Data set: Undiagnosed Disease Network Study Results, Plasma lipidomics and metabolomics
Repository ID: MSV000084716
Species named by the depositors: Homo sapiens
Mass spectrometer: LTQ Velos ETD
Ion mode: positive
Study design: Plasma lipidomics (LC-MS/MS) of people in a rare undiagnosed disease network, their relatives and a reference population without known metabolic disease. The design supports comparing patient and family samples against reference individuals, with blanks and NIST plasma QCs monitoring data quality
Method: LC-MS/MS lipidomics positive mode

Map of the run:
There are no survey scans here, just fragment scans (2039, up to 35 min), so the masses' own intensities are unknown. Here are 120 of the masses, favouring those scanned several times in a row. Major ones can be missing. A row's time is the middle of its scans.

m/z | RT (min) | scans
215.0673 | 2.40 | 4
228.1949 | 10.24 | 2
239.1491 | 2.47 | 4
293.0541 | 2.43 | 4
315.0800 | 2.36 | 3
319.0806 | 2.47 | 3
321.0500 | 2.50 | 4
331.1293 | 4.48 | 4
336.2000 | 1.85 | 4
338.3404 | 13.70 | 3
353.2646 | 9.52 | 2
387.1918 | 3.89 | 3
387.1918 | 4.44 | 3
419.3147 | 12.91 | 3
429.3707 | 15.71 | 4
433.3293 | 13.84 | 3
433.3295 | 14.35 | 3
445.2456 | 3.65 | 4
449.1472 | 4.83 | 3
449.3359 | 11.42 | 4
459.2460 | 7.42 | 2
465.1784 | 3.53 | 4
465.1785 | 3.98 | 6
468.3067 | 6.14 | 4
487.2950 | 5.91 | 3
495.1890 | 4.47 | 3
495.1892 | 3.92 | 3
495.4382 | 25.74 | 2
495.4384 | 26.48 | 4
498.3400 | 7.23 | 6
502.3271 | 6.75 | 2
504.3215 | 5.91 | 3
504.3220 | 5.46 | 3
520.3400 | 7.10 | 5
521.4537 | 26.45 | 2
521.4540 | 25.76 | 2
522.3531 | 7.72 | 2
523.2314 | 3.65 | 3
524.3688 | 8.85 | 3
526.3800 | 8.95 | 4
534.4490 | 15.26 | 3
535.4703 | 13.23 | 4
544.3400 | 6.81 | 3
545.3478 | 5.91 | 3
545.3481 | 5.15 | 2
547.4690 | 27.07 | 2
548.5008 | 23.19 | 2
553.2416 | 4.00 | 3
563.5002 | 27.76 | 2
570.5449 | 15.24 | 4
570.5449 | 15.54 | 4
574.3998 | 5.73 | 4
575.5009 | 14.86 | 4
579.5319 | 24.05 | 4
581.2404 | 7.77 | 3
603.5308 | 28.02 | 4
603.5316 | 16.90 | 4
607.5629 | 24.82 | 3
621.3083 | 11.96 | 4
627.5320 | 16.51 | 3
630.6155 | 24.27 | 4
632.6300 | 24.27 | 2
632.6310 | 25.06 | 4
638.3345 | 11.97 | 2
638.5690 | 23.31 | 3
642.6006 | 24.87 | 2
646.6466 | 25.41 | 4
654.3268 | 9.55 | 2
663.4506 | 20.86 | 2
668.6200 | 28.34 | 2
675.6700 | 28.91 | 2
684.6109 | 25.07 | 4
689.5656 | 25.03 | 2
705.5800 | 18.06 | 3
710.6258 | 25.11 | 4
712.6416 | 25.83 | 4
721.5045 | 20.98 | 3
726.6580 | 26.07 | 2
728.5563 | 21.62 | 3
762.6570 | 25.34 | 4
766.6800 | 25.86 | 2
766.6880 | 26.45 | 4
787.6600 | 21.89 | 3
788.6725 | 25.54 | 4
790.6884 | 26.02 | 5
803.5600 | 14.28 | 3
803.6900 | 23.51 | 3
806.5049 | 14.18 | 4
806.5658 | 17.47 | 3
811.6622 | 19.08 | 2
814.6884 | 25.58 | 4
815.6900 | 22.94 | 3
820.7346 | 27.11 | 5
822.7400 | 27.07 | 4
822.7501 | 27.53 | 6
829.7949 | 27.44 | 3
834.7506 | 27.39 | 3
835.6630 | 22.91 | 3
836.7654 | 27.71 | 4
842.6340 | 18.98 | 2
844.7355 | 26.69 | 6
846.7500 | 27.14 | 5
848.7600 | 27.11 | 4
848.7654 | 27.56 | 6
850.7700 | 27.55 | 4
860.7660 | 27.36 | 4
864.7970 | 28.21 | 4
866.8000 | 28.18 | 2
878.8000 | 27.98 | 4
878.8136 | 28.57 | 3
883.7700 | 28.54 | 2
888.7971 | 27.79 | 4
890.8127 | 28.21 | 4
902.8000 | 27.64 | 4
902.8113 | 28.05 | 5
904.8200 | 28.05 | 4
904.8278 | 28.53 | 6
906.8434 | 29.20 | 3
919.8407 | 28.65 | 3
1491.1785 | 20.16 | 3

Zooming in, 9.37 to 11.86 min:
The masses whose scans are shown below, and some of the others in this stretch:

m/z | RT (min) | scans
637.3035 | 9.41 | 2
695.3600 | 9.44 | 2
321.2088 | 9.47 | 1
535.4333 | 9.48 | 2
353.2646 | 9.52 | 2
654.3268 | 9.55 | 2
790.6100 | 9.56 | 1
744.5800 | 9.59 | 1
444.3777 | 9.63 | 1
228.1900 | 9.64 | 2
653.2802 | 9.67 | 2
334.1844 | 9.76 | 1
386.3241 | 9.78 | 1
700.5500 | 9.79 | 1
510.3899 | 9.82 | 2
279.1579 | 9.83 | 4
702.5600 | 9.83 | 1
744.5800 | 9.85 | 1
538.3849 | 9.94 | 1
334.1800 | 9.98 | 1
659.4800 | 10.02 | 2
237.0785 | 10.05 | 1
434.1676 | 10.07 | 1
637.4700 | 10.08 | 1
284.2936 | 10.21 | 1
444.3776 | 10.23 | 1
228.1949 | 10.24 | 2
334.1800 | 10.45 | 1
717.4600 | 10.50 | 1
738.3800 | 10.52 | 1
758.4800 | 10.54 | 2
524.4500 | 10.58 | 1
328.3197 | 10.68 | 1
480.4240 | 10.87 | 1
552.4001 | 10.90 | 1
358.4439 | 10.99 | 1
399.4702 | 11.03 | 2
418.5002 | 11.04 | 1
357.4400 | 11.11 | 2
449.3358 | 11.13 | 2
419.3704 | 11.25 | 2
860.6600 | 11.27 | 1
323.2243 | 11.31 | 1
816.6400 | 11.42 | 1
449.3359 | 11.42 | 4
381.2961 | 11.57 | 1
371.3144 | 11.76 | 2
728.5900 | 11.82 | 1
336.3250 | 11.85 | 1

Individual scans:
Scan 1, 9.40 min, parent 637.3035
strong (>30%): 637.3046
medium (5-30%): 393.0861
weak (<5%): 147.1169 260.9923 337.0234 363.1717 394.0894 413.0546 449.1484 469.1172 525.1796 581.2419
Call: Losses from the precursor: C4H8 to 581.2419. Low-mass fragments fit 147.1169 C11H15+.

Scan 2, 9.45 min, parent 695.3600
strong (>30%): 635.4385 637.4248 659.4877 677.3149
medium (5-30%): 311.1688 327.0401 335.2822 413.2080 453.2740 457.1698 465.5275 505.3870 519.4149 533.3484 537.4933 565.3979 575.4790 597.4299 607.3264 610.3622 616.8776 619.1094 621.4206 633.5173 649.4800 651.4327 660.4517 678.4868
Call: Ion formula probably C36H55O13+. Some main peaks are unassigned, so the spectrum may be mixed.

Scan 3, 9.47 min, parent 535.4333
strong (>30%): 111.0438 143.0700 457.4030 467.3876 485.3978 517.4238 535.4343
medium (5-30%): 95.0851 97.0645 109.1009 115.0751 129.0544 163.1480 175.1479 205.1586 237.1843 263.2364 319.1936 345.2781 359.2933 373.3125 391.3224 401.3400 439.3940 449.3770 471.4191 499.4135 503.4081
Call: Ion formula probably C33H59O5+. Estimated probability 0.75.
Peak assignments: 95.0851: C7H11+; 97.0645: C6H9O+; 109.1009: C8H13+; 111.0438: C6H7O2+; 115.0751: C6H11O2+; 129.0544: C6H9O3+; 143.0700: C7H11O3+; 163.1480: C12H19+; 175.1479: C13H19+; 205.1586: C14H21O+; 237.1843: C15H25O2+; 263.2364: C18H31O+; 345.2781: C23H37O2+; 359.2933: C24H39O2+; 401.3400: C27H45O2+; 439.3940: C31H51O+; 449.3770: C32H49O+; 457.4030: C31H53O2+ (loss of C2H6O3); 467.3876: C32H51O2+; 471.4191: C32H55O2+ (loss of CH2O2 + H2O); 485.3978: C32H53O3+; 499.4135: C33H55O3+ (loss of 2 H2O); 503.4081: C32H55O4+ (loss of CH4O); 517.4238: C33H57O4+ (loss of H2O); 535.4343: C33H59O5+ precursor

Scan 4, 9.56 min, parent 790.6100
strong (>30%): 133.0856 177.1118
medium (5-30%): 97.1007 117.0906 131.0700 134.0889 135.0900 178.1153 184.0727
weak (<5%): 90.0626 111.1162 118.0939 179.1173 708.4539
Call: Ion formula probably C40H86NO13+. The selected precursor is its M+2 isotope peak. Estimated probability 0.50.

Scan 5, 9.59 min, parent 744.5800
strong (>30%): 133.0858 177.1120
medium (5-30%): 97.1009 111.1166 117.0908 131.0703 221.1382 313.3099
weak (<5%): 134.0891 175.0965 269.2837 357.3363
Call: Tentatively CCCCCCCCCCCCCCCCOCCOCCOCCOCCOCCOCCOCCOCCOCCOCCOCCO or a related isomer (C38H78O12, [M+NH4]+). Estimated probability 0.62. Class: Organooxygen compounds.
Peak assignments: 97.1009: C7H13+; 111.1166: C8H15+; 117.0908: C6H13O2+; 131.0703: C6H11O3+; 133.0858: C6H13O3+; 175.0965: C8H15O4+; 177.1120: C8H17O4+; 221.1382: C10H21O5+; 313.3099: C20H41O2+

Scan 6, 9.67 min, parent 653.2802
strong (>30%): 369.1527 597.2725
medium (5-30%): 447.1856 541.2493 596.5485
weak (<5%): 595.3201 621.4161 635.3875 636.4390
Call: Formula candidates: C36H42N2NaO8+, score 0.31.

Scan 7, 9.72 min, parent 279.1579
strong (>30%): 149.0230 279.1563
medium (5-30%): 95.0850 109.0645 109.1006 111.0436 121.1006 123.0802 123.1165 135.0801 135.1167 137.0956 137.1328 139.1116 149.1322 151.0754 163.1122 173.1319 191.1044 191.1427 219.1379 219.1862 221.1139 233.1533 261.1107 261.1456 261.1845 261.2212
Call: Likely formula C16H22O4 ([M+H]+, ion C16H23O4+). Estimated probability 0.90. Class: Benzene and substituted derivatives.
Peak assignments: 95.0850: C7H11+; 109.0645: C7H9O+; 109.1006: C8H13+; 111.0436: C6H7O2+; 121.1006: C9H13+; 123.0802: C8H11O+; 123.1165: C9H15+; 135.0801: C9H11O+; 135.1167: C10H15+; 137.0956: C9H13O+; 137.1328: C10H17+; 139.1116: C9H15O+; 149.0230: C8H5O3+; 149.1322: C11H17+; 151.0754: C9H11O2+; 163.1122: C11H15O+; 173.1319: C13H17+; 191.1427: C13H19O+ (loss of C3H4O3); 219.1379: C14H19O2+ (loss of C2H4O2); 233.1533: C15H21O2+ (loss of CH2O2); 279.1563: C16H23O4+ precursor

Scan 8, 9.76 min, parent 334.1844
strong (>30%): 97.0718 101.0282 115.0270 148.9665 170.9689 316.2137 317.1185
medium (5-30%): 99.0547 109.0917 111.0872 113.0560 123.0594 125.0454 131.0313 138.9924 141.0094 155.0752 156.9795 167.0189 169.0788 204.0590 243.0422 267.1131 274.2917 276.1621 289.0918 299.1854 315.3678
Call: Composition C15H28NO7+; not identified further. This scan alone may not settle the call. Some main peaks are unassigned, so the spectrum may be mixed.

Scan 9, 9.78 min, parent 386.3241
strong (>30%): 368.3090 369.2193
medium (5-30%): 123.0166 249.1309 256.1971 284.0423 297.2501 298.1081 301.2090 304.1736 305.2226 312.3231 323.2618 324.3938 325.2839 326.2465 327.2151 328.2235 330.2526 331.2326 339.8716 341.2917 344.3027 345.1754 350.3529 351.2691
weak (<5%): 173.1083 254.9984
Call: Ion formula probably C22H44NO4+. This scan alone may not settle the call. Some main peaks are unassigned, so the spectrum may be mixed.

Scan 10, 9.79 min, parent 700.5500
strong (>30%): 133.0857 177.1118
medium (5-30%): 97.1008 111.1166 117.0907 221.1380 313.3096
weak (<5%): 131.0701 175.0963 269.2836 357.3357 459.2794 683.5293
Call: Formula candidates: C43H74NO6+, score 0.23. Low-mass fragments fit 133.0857 C6H13O3+, 117.0907 C6H13O2+, 111.1166 C8H15+, 97.1008 C7H13+. Often a marker: 133.0857 (polyethylene glycol unit); isomers are possible.

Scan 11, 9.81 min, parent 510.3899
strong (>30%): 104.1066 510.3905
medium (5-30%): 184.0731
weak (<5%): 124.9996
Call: Probably LPC O-18:0, C26H56NO6P, as [M+H]+. Estimated probability 0.76.
Peak assignments: 104.1066: C5H14NO+; 124.9996: C2H6O4P+; 184.0731: C5H15NO4P+; 510.3905: C26H57NO6P+ precursor

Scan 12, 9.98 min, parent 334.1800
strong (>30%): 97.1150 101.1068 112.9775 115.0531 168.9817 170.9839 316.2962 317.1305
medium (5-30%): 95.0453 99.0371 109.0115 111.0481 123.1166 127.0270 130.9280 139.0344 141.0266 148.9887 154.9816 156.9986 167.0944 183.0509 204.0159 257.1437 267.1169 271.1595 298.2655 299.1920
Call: Low-mass fragments fit 123.1166 C9H15+, 101.1068 C5H13N2+.

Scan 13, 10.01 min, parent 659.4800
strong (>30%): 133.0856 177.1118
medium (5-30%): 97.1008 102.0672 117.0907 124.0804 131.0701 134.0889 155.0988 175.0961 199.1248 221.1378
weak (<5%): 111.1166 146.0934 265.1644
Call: Low-mass fragments fit 133.0856 C6H13O3+, 131.0701 C6H11O3+, 117.0907 C6H13O2+, 97.1008 C7H13+. Often a marker: 133.0856 (polyethylene glycol unit); isomers are possible.

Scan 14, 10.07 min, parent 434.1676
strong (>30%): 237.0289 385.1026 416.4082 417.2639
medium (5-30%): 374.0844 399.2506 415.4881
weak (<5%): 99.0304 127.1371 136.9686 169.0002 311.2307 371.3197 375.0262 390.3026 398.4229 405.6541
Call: Ion formula probably C22H26F2N3O2S+. This scan alone may not settle the call.

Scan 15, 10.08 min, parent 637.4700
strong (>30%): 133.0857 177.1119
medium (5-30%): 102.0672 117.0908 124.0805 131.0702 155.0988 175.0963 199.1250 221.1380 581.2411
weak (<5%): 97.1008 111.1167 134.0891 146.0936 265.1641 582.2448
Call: Low-mass fragments fit 133.0857 C6H13O3+, 131.0702 C6H11O3+, 117.0908 C6H13O2+. Often a marker: 133.0857 (polyethylene glycol unit); isomers are possible.

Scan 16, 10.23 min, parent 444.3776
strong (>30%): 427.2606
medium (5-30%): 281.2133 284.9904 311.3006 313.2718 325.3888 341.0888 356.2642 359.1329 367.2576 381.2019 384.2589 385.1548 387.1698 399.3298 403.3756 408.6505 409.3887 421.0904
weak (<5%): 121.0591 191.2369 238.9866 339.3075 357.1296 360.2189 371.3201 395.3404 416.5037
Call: Likely siloxane background ion. This scan alone may not settle the call. Estimated probability 0.93.

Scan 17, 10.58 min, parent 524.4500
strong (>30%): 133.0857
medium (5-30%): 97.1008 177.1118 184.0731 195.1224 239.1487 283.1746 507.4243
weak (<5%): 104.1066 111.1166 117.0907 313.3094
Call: Likely formula C28H58O7 ([M+NH4]+, ion C28H62NO7+). Estimated probability 0.98. Class: Organooxygen compounds.
Peak assignments: 97.1008: C7H13+; 111.1166: C8H15+; 117.0907: C6H13O2+; 195.1224: C8H19O5+; 239.1487: C10H23O6+; 283.1746: C12H27O7+; 507.4243: C28H59O7+ (loss of NH3)
Ranked candidates for C28H58O7 [M+NH4]+: CCCCCCCCCCCCCCCCOCCOCCOCCOCCOCCOCCO, p=47%; something else, p=53%

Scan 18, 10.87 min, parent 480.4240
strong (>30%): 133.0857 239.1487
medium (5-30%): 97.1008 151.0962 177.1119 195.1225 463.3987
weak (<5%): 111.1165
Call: Tentatively 2-[2-[2-[2-(2-hexadecoxyethoxy)ethoxy]ethoxy]ethoxy]ethanol, CCCCCCCCCCCCCCCCOCCOCCOCCOCCOCCO or a related isomer (C26H54O6, [M+NH4]+). Estimated probability 0.53. Class: Organooxygen compounds.
Peak assignments: 97.1008: C7H13+; 111.1165: C8H15+; 151.0962: C6H15O4+; 195.1225: C8H19O5+; 239.1487: C10H23O6+; 463.3987: C26H55O6+ (loss of NH3)

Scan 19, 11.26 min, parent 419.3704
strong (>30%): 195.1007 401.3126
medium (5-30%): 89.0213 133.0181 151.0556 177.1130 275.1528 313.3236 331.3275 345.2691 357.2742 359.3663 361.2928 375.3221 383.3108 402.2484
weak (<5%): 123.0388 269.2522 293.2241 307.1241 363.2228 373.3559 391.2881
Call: Composition C24H51O5+; not identified further. This scan alone may not settle the call. Some main peaks are unassigned, so the spectrum may be mixed.

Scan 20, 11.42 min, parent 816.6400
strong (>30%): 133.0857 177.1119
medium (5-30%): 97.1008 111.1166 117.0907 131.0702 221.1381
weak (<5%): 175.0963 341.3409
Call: Likely formula C42H86O13 ([M+NH4]+, ion C42H90NO13+). Estimated probability 0.93. Class: Organooxygen compounds.
Peak assignments: 97.1008: C7H13+; 111.1166: C8H15+; 117.0907: C6H13O2+; 131.0702: C6H11O3+; 133.0857: C6H13O3+; 175.0963: C8H15O4+; 177.1119: C8H17O4+; 221.1381: C10H21O5+
Ranked candidates for C42H86O13 [M+NH4]+: CCCCCCCCCCCCCCCCCCOCCOCCOCCOCCOCCOCCOCCOCCOCCOCCOCCOCCO, p=49%; something else, p=51%

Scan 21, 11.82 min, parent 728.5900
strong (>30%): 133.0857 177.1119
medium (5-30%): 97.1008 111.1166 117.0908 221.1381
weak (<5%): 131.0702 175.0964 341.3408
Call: Formula candidates: C42H83NO6P+, score 0.18. Low-mass fragments fit 133.0857 C6H13O3+, 117.0908 C6H13O2+, 111.1166 C8H15+, 97.1008 C7H13+. Often a marker: 133.0857 (polyethylene glycol unit); isomers are possible.

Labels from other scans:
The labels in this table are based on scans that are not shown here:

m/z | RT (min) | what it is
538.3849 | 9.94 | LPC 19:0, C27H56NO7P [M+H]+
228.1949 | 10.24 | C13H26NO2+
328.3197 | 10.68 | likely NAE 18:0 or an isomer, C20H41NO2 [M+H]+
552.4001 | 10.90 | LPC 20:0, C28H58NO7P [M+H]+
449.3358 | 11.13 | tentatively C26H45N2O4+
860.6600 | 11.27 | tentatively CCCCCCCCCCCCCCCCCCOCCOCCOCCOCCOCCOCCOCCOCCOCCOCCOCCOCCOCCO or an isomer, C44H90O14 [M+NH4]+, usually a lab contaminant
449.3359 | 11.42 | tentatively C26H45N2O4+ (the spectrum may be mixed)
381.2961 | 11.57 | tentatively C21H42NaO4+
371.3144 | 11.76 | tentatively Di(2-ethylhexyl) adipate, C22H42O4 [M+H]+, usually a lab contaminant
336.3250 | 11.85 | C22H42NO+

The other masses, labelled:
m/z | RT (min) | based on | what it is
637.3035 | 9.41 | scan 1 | unknown
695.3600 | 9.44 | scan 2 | tentatively C36H55O13+ (the spectrum may be mixed)
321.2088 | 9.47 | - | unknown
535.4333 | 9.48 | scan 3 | tentatively C33H59O5+
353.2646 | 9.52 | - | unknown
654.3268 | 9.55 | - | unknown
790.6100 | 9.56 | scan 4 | perhaps an isotope peak of C40H86NO13+
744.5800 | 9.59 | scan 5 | tentatively CCCCCCCCCCCCCCCCOCCOCCOCCOCCOCCOCCOCCOCCOCCOCCOCCO or an isomer, C38H78O12 [M+NH4]+, usually a lab contaminant
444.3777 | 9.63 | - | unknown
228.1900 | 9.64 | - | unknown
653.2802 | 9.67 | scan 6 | unknown
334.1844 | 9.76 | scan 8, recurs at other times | probably C15H28NO7+ (the spectrum may be mixed) (perhaps background, or a peak's tail)
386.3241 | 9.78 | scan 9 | tentatively C22H44NO4+ (the spectrum may be mixed)
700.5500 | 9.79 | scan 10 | unknown
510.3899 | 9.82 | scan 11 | likely LPC O-18:0, C26H56NO6P [M+H]+
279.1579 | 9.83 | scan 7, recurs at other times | probably C16H22O4 [M+H]+ (perhaps background, or a peak's tail)
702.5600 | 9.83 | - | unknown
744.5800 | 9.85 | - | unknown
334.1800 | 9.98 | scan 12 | unknown
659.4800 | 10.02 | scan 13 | unknown
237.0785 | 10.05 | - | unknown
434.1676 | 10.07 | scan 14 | tentatively C22H26F2N3O2S+
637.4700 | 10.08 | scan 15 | unknown
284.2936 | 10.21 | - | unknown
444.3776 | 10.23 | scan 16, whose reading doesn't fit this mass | unknown
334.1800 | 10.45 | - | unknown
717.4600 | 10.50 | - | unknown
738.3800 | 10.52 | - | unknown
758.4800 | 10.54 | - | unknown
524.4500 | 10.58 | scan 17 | probably C28H58O7 [M+NH4]+
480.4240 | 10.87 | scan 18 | tentatively 2-[2-[2-[2-(2-hexadecoxyethoxy)ethoxy]ethoxy]ethoxy]ethanol or an isomer, C26H54O6 [M+NH4]+, usually a lab contaminant
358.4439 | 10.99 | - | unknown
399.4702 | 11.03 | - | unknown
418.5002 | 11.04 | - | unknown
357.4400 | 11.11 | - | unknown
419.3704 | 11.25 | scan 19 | probably C24H51O5+ (the spectrum may be mixed)
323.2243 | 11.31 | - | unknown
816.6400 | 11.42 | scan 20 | probably C42H86O13 [M+NH4]+
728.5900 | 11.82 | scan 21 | unknown